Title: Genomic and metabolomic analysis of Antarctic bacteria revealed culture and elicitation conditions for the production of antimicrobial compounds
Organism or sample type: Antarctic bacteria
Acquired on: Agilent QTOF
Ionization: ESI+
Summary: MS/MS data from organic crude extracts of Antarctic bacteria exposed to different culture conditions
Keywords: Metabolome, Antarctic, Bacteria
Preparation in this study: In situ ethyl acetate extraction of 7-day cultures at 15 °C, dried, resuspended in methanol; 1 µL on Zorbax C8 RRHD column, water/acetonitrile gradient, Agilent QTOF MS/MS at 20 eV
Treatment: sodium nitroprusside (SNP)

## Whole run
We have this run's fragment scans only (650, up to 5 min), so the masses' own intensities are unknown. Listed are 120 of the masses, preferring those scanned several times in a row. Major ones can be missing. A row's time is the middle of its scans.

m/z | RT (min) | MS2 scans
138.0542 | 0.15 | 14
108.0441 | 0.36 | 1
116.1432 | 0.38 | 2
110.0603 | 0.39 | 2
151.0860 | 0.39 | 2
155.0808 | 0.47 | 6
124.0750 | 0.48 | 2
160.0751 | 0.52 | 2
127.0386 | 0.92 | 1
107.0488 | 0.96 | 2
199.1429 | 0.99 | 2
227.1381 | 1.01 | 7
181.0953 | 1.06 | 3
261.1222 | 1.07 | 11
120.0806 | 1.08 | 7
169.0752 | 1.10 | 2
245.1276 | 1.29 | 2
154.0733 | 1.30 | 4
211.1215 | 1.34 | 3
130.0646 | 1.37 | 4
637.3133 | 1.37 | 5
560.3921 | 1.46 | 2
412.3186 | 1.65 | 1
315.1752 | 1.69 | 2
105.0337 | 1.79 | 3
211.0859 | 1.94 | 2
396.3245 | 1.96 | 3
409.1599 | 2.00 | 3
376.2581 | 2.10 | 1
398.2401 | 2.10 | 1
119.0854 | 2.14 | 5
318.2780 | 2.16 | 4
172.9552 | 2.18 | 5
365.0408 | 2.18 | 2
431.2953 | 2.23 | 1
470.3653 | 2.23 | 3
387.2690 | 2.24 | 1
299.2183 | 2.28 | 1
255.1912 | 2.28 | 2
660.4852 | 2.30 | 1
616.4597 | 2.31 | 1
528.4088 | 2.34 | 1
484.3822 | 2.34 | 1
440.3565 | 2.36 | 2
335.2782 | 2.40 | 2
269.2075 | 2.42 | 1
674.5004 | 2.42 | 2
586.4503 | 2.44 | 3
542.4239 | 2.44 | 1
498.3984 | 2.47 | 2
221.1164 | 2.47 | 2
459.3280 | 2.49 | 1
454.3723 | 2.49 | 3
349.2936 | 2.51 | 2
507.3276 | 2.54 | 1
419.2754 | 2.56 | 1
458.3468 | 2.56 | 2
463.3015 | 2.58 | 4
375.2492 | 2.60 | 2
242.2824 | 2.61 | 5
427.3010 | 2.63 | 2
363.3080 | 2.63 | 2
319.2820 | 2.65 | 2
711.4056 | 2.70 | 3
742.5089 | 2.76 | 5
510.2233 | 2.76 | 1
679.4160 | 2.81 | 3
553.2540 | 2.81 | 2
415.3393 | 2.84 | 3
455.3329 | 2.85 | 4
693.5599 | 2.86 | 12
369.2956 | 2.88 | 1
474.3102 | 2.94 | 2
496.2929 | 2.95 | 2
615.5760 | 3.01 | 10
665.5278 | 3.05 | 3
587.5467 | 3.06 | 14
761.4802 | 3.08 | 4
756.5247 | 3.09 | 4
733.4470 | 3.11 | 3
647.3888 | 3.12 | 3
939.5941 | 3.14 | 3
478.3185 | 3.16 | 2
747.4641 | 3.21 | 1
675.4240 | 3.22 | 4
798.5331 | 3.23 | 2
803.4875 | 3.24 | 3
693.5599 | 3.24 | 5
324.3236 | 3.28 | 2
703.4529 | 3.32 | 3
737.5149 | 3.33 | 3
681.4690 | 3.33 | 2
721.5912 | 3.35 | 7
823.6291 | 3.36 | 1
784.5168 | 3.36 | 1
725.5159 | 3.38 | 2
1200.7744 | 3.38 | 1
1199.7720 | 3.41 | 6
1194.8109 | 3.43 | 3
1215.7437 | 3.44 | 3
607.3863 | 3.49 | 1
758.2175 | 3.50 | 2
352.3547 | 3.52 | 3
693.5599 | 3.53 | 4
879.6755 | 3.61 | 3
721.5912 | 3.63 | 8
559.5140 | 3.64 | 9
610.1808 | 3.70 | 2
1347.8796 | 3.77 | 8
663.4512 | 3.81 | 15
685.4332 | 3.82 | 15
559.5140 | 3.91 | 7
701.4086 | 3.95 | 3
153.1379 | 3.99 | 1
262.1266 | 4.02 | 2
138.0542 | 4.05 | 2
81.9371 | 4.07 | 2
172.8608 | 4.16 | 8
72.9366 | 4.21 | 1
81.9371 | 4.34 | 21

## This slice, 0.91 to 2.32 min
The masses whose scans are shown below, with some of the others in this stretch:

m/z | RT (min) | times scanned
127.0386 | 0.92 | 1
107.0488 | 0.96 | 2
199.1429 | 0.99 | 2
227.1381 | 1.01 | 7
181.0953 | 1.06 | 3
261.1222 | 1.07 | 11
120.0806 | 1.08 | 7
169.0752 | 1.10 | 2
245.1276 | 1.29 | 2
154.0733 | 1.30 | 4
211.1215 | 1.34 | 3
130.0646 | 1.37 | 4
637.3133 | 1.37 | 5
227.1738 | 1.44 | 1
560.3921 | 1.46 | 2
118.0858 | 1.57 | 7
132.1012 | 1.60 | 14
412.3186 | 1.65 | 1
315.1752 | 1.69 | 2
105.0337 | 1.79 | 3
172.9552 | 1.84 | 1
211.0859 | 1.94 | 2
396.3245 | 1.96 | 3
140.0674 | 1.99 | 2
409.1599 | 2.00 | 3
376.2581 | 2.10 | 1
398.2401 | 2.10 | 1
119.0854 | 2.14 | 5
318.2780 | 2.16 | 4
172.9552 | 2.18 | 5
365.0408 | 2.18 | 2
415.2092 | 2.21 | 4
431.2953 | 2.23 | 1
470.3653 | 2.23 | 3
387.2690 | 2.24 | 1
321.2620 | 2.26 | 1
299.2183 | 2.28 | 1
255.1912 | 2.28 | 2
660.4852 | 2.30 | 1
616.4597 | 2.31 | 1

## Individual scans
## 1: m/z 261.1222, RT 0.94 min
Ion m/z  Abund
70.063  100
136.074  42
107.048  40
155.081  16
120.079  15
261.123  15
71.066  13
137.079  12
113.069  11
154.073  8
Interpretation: C14H16N2O3, [M+H]+: cyclo(tyrosyl-prolyl) or an isomer (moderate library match). C1(=O)C(Cc2ccc(O)cc2)N=C(O)C2CCCN12.
Peaks:
  70.063 = C4H8N+
  107.048 = C7H7O+
  113.069 = C5H9N2O+
  136.074 = C8H10NO+
  155.081 = C7H11N2O2+
  261.123 = C14H17N2O3+ (precursor)

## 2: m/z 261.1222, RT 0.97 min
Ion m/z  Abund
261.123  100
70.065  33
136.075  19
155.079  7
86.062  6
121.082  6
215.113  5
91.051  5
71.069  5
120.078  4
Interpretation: Formula C14H16N2O3, ion [M+H]+. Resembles cyclo(tyrosyl-prolyl) (O=C1C(Cc2ccc(O)cc2)N=C(O)C2CCCN12) but not peak for peak; possibly an isomer.
Peaks:
  70.065 = C4H8N+
  136.075 = C8H10NO+
  261.123 = C14H17N2O3+ (precursor)

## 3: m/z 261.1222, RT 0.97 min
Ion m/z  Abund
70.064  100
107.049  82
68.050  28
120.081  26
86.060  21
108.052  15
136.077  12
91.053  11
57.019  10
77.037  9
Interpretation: [M+H]+ of C14H16N2O3; probably cyclo(tyrosyl-prolyl), O=C1NC(Cc2ccc(O)cc2)C(=O)N2CCCC12 or a near isomer. Estimated probability 0.79.
Peaks:
  68.050 = C4H6N+
  70.064 = C4H8N+
  86.060 = C4H8NO+
  91.053 = C7H7+
  107.049 = C7H7O+
  120.081 = C8H10N+
  136.077 = C8H10NO+

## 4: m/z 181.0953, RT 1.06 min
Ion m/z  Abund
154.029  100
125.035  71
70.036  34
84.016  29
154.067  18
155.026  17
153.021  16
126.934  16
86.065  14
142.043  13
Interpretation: Composition C9H13N2O2+; not identified further. This scan alone may not settle the call.

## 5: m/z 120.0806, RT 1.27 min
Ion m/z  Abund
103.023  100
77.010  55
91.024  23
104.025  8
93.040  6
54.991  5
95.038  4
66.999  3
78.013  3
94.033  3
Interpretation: Best ion formula, uncertain: C8H10N+. May be an in-source fragment. Much of the strong signal is not assigned to this ion.

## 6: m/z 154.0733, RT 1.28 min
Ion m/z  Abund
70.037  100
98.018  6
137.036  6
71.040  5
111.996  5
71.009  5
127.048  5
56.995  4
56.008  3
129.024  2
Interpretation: Best ion formula, uncertain: C5H8N5O+. This scan alone may not settle the call. Much of the strong signal is not assigned to this ion.

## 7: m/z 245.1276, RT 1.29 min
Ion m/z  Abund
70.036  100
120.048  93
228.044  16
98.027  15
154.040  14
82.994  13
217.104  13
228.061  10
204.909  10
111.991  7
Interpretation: Best ion formula, uncertain: C14H17N2O2+. This scan alone may not settle the call.

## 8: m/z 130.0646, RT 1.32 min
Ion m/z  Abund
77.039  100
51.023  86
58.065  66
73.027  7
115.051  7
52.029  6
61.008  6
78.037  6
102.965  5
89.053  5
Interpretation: Composition C9H8N+; not identified further. Estimated probability 1.00.
Peaks:
  51.023 = C4H3+
  77.039 = C6H5+

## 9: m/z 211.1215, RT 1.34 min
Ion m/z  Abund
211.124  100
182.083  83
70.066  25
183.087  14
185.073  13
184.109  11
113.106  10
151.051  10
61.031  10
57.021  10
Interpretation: [M+H]+ of C14H14N2; best candidate, uncertain: 3-Amino-9-ethylcarbazole, CCn1c2ccccc2c2cc(N)ccc21. Estimated probability 0.58.
Peaks:
  70.066 = C4H8N+
  211.124 = C14H15N2+ (precursor)
Possible structures for C14H14N2 [M+H]+ (probability):
  3-Amino-9-ethylcarbazole, CCn1c2ccccc2c2cc(N)ccc21, p=0.58
  none of these, p=0.42

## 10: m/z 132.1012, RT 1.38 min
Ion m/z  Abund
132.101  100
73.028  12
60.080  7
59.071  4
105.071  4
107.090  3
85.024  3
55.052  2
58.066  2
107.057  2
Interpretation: Likely formula C6H13NO2 ([M+H]+, ion C6H14NO2+). Estimated probability 0.85.
Peaks:
  58.066 = C3H8N+
  60.080 = C3H10N+
  73.028 = C3H5O2+
  132.101 = C6H14NO2+ (precursor)
Possible structures (probability):
  Beta-alanine betaine, C[N+](C)(C)CCC(=O)[O-] as [M+H]+, p=0.11
  (2-hydroxy-3-oxopropyl)-trimethylazanium, C[N+](C)(C)CC(O)C=O as [M]+, p=0.10
  [3-(hydroxymethyl)oxiran-2-yl]-trimethylazanium, C[N+](C)(C)C1OC1CO as [M]+, p=0.03
  none of these, p=0.76

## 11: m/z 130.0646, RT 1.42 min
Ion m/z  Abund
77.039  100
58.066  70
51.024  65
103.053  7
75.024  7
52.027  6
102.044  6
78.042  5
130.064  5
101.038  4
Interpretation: Composition C9H8N+; not identified further. Estimated probability 1.00.
Peaks:
  51.024 = C4H3+
  77.039 = C6H5+
  101.038 = C8H5+
  103.053 = C8H7+
  130.064 = C9H8N+ (precursor)

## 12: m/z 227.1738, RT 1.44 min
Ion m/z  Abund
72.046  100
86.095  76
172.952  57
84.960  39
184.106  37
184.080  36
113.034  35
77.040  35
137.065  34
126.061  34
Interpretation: Composition C12H23N2O2+; not identified further. This scan alone may not settle the call. Much of the strong signal is not assigned to this ion.

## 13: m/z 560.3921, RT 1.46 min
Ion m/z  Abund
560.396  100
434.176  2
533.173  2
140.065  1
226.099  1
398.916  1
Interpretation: Best ion formula, uncertain: C33H54NO6+. This scan alone may not settle the call.

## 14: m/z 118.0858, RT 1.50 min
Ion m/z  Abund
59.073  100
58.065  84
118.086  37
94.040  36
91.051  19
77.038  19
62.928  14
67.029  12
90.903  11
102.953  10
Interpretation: Composition C5H12NO2+; not identified further. Estimated probability 0.96.
Peaks:
  58.065 = C3H8N+
  118.086 = C5H12NO2+ (precursor)

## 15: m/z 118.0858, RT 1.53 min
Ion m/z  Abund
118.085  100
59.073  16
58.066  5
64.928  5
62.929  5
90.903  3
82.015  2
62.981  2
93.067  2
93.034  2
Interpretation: Composition C5H12NO2+; not identified further. Estimated probability 0.94.
Peaks:
  58.066 = C3H8N+
  118.085 = C5H12NO2+ (precursor)

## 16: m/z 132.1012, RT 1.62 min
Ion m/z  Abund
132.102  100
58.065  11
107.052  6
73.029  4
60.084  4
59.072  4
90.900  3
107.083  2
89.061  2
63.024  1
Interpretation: Composition C6H14NO2+; not identified further. Estimated probability 1.00.
Peaks:
  58.065 = C3H8N+
  63.024 = C5H3+
  73.029 = C3H5O2+
  89.061 = C4H9O2+
  132.102 = C6H14NO2+ (precursor)

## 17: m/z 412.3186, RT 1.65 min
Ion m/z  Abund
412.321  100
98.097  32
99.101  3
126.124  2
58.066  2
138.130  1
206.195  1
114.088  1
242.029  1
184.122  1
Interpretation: Composition C27H42NO2+; not identified further. This scan alone may not settle the call. Estimated probability 0.92.
Peaks:
  58.066 = C3H8N+
  98.097 = C6H12N+
  412.321 = C27H42NO2+ (precursor)

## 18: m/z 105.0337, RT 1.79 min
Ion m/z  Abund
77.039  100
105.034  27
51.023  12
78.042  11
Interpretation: Best ion formula, uncertain: C7H5O+. This scan alone may not settle the call. Estimated probability 0.83.
Peaks:
  51.023 = C4H3+
  77.039 = C6H5+
  105.034 = C7H5O+ (precursor)
Possible structures for C7H4O [M+H]+ (probability):
  bicyclo[4.1.0]hepta-1,3,5-trien-7-one, O=c1c2ccccc12, p=0.11
  C#CC=CC#CC=O (in silico), p=0.04
  none of these, p=0.85

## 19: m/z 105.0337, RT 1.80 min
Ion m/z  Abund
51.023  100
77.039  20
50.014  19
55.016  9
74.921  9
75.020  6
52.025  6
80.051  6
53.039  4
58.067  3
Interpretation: Best ion formula, uncertain: C7H5O+. Estimated probability 0.85.
Peaks:
  51.023 = C4H3+
  55.016 = C3H3O+
  77.039 = C6H5+

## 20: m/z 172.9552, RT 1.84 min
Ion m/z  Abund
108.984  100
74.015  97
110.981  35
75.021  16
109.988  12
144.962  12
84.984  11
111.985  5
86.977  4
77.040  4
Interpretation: Best ion formula, uncertain: C7H3Cl2O+. Estimated probability 0.60.
Peaks:
  84.984 = C4H2Cl+
  144.962 = C6H3Cl2+
Possible structures for C7H4Cl2O2 [M+H-H2O]+ (probability):
  2,6-dichlorobenzoic acid, O=C(O)c1c(Cl)cccc1Cl, p=0.45
  none of these, p=0.55

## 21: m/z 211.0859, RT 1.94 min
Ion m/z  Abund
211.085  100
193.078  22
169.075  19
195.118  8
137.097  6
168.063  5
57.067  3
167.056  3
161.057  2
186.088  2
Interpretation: Composition C13H11N2O+; not identified further. This scan alone may not settle the call.

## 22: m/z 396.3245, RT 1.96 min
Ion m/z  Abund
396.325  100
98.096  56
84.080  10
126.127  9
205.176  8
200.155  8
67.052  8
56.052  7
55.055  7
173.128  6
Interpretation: Best ion formula, uncertain: C27H42NO+. Another ion of the same compound would help confirm this. Estimated probability 0.69.
Peaks:
  55.055 = C4H7+
  84.080 = C5H10N+
  98.096 = C6H12N+
  126.127 = C8H16N+
  396.325 = C27H42NO+ (precursor)

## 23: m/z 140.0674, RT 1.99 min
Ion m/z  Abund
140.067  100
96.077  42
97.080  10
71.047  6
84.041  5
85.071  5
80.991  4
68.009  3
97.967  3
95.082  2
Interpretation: Best ion formula, uncertain: C5H11NNaO2+. This scan alone may not settle the call. Estimated probability 0.83.
Peaks:
  68.009 = CH3NNaO+
  71.047 = C4H7O+
  84.041 = C2H7NNaO+
  96.077 = C4H11NNa+
  140.067 = C5H11NNaO2+ (precursor)

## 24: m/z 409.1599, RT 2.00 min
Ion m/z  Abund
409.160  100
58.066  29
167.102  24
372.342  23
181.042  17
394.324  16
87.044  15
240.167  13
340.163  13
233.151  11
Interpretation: Best ion formula, uncertain: C22H26NaO6+. This scan alone may not settle the call.

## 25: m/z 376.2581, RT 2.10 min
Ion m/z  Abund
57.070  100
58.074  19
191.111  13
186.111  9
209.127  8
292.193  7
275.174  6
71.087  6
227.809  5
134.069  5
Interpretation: Likely formula C21H33N3O3 ([M+H]+, ion C21H34N3O3+). Estimated probability 0.79.
Peaks:
  57.070 = C4H9+
  186.111 = C9H16NO3+
  209.127 = C11H17N2O2+
  275.174 = C16H23N2O2+
Possible structures for C21H33N3O3 [M+H]+ (probability):
  CC(C)(C)C(=O)Nc1cc(NC(=O)C(C)(C)C)cc(NC(=O)C(C)(C)C)c1, p=0.27
  none of these, p=0.73

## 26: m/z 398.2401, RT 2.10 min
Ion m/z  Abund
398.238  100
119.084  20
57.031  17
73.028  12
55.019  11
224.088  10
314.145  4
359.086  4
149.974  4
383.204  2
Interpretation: Comes out with scan 25, and together they fit one molecule, C21H33N3O3, as [M+H]+ there and [M+Na]+ here. [M+Na]+ of C21H33N3O3; a weak lead is CC(C)(C)C(=O)Nc1cc(NC(=O)C(C)(C)C)cc(NC(=O)C(C)(C)C)c1 or something close to it. Another ion of the same compound would help confirm this. Estimated probability 0.50.
Peaks:
  55.019 = C3H3O+
  73.028 = C3H5O2+
  314.145 = C15H21N3NaO3+
  398.238 = C21H33N3NaO3+ (precursor)

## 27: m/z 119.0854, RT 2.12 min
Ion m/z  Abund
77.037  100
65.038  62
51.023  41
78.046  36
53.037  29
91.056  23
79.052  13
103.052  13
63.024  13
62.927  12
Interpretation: Composition C9H11+; not identified further. Estimated probability 0.99.
Peaks:
  51.023 = C4H3+
  63.024 = C5H3+
  65.038 = C5H5+
  77.037 = C6H5+
  91.056 = C7H7+

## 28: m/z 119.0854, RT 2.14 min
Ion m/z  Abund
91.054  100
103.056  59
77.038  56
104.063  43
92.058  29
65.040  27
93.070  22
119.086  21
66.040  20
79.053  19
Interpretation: Composition C9H11+; not identified further. Estimated probability 1.00.
Peaks:
  77.038 = C6H5+
  79.053 = C6H7+
  91.054 = C7H7+
  93.070 = C7H9+
  119.086 = C9H11+ (precursor)

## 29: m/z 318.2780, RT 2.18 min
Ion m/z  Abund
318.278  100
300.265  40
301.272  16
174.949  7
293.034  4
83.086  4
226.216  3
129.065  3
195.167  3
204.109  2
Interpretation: Composition C21H36NO+; not identified further. Estimated probability 0.98.
Peaks:
  83.086 = C6H11+
  226.216 = C14H28NO+
  300.265 = C21H34N+
  318.278 = C21H36NO+ (precursor)

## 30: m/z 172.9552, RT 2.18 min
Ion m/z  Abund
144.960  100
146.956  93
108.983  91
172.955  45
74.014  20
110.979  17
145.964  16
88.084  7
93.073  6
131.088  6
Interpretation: Reads as inorganic or metal-containing ion. Estimated probability 0.80.

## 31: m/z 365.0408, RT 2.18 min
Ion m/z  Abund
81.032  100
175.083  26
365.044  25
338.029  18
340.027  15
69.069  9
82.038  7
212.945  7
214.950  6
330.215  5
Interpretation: Losses from the precursor: HCN to 338.029. By mass alone: 69.069 C5H9+. Formula: undetermined. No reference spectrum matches.

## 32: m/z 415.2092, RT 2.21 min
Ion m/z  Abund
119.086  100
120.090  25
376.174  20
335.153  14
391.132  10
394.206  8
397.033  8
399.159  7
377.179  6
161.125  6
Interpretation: Likely formula C24H30O6 ([M+H]+, ion C24H31O6+). Estimated probability 0.70.
Peaks:
  119.086 = C9H11+

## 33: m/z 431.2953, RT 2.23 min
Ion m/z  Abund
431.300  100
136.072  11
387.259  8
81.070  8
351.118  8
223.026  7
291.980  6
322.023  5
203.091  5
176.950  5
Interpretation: Composition C21H44NaO7+; not identified further. Another ion of the same compound would help confirm this.

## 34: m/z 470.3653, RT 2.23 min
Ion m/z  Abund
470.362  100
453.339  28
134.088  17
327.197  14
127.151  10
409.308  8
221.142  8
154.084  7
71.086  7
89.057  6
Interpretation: Losses from the precursor: NH3 to 453.339. By mass alone: 71.086 C5H11+. Formula: undetermined. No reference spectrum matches.

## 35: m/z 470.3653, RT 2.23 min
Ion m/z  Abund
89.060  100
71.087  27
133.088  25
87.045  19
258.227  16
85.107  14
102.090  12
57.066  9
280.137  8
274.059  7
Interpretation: Composition C23H52NO8+; not identified further. Estimated probability 0.98. Class: Organooxygen compounds.
Peaks:
  71.087 = C5H11+
  87.045 = C4H7O2+
  89.060 = C4H9O2+

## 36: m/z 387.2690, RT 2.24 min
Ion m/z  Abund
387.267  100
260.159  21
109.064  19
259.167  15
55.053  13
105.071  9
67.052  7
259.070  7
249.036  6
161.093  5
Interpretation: Best ion formula, uncertain: C19H40NaO6+. Another ion of the same compound would help confirm this.

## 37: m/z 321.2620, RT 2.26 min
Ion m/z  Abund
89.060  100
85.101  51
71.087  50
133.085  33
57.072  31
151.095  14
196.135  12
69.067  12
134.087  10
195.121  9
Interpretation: Likely formula C17H36O5 ([M+H]+, ion C17H37O5+). Estimated probability 0.92. Class: Organooxygen compounds. This scan alone may not settle the call.
Peaks:
  85.101 = C6H13+
  151.095 = C6H15O4+
  195.121 = C8H19O5+
Possible structures for C17H36O5 [M+H]+ (probability):
  2-[2-[2-(2-nonoxyethoxy)ethoxy]ethoxy]ethanol, CCCCCCCCCOCCOCCOCCOCCO, p=0.33
  2-[2-[2-[2-(3-methyloctoxy)ethoxy]ethoxy]ethoxy]ethanol, CCCCCC(C)CCOCCOCCOCCOCCO, p=0.03
  none of these, p=0.64

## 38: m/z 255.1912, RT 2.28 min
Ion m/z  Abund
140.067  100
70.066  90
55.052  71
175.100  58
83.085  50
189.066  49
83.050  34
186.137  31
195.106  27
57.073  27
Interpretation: By mass alone: 70.066 C4H8N+. Possible markers: 70.066 (proline immonium). Formula: undetermined. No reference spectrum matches.

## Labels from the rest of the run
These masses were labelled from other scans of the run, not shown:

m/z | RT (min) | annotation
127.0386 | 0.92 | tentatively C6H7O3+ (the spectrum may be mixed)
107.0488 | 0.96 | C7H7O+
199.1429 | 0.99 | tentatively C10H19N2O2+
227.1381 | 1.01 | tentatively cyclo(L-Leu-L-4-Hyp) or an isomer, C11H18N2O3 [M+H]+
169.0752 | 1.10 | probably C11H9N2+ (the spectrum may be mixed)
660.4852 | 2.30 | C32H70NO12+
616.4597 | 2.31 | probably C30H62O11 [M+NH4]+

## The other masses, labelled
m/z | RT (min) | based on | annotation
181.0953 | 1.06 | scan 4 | probably C9H13N2O2+
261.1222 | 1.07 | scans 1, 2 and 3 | likely cyclo(tyrosyl-prolyl) or an isomer, C14H16N2O3 [M+H]+
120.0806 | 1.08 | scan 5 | tentatively C8H10N+ (the spectrum may be mixed)
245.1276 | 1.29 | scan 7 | tentatively C14H17N2O2+
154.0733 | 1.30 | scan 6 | tentatively C5H8N5O+ (the spectrum may be mixed)
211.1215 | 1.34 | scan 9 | tentatively 3-Amino-9-ethylcarbazole, C14H14N2 [M+H]+, usually a lab contaminant
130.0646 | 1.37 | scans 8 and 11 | C9H8N+
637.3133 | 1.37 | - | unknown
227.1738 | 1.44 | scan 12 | probably C12H23N2O2+ (the spectrum may be mixed)
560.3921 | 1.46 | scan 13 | tentatively C33H54NO6+
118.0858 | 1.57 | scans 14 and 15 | C5H12NO2+
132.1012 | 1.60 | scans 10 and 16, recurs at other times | probably C6H13NO2 [M+H]+ (perhaps background, or a peak's tail)
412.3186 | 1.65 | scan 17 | probably C27H42NO2+
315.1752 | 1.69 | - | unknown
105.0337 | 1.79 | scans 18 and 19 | tentatively C7H5O+
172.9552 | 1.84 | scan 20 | tentatively C7H3Cl2O+
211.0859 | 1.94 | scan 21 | probably C13H11N2O+
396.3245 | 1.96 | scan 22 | tentatively C27H42NO+
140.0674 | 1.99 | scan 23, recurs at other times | tentatively C5H11NNaO2+ (perhaps background, or a peak's tail)
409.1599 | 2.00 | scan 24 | tentatively C22H26NaO6+
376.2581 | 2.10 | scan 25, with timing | probably [M+H]+ of the molecule that gives 398.2401 (C21H33N3O3), usually a lab contaminant
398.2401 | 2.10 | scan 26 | tentatively CC(C)(C)C(=O)Nc1cc(NC(=O)C(C)(C)C)cc(NC(=O)C(C)(C)C)c1 or an isomer, C21H33N3O3 [M+Na]+, usually a lab contaminant
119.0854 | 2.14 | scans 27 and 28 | C9H11+
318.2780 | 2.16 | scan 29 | C21H36NO+
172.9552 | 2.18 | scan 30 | probably an inorganic or metal-containing ion
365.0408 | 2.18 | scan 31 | unknown
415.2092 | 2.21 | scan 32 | probably C24H30O6 [M+H]+
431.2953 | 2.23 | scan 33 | probably C21H44NaO7+
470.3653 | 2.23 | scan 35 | C23H52NO8+
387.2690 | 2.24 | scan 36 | tentatively C19H40NaO6+
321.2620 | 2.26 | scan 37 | probably C17H36O5 [M+H]+
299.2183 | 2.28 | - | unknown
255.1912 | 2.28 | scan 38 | unknown

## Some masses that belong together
- At 2.10 min, 2 masses probably come from one molecule, tentatively CC(C)(C)C(=O)Nc1cc(NC(=O)C(C)(C)C)cc(NC(=O)C(C)(C)C)c1 or an isomer (C21H33N3O3), usually a lab contaminant: 398.2401 [M+Na]+ and 376.2581 [M+H]+.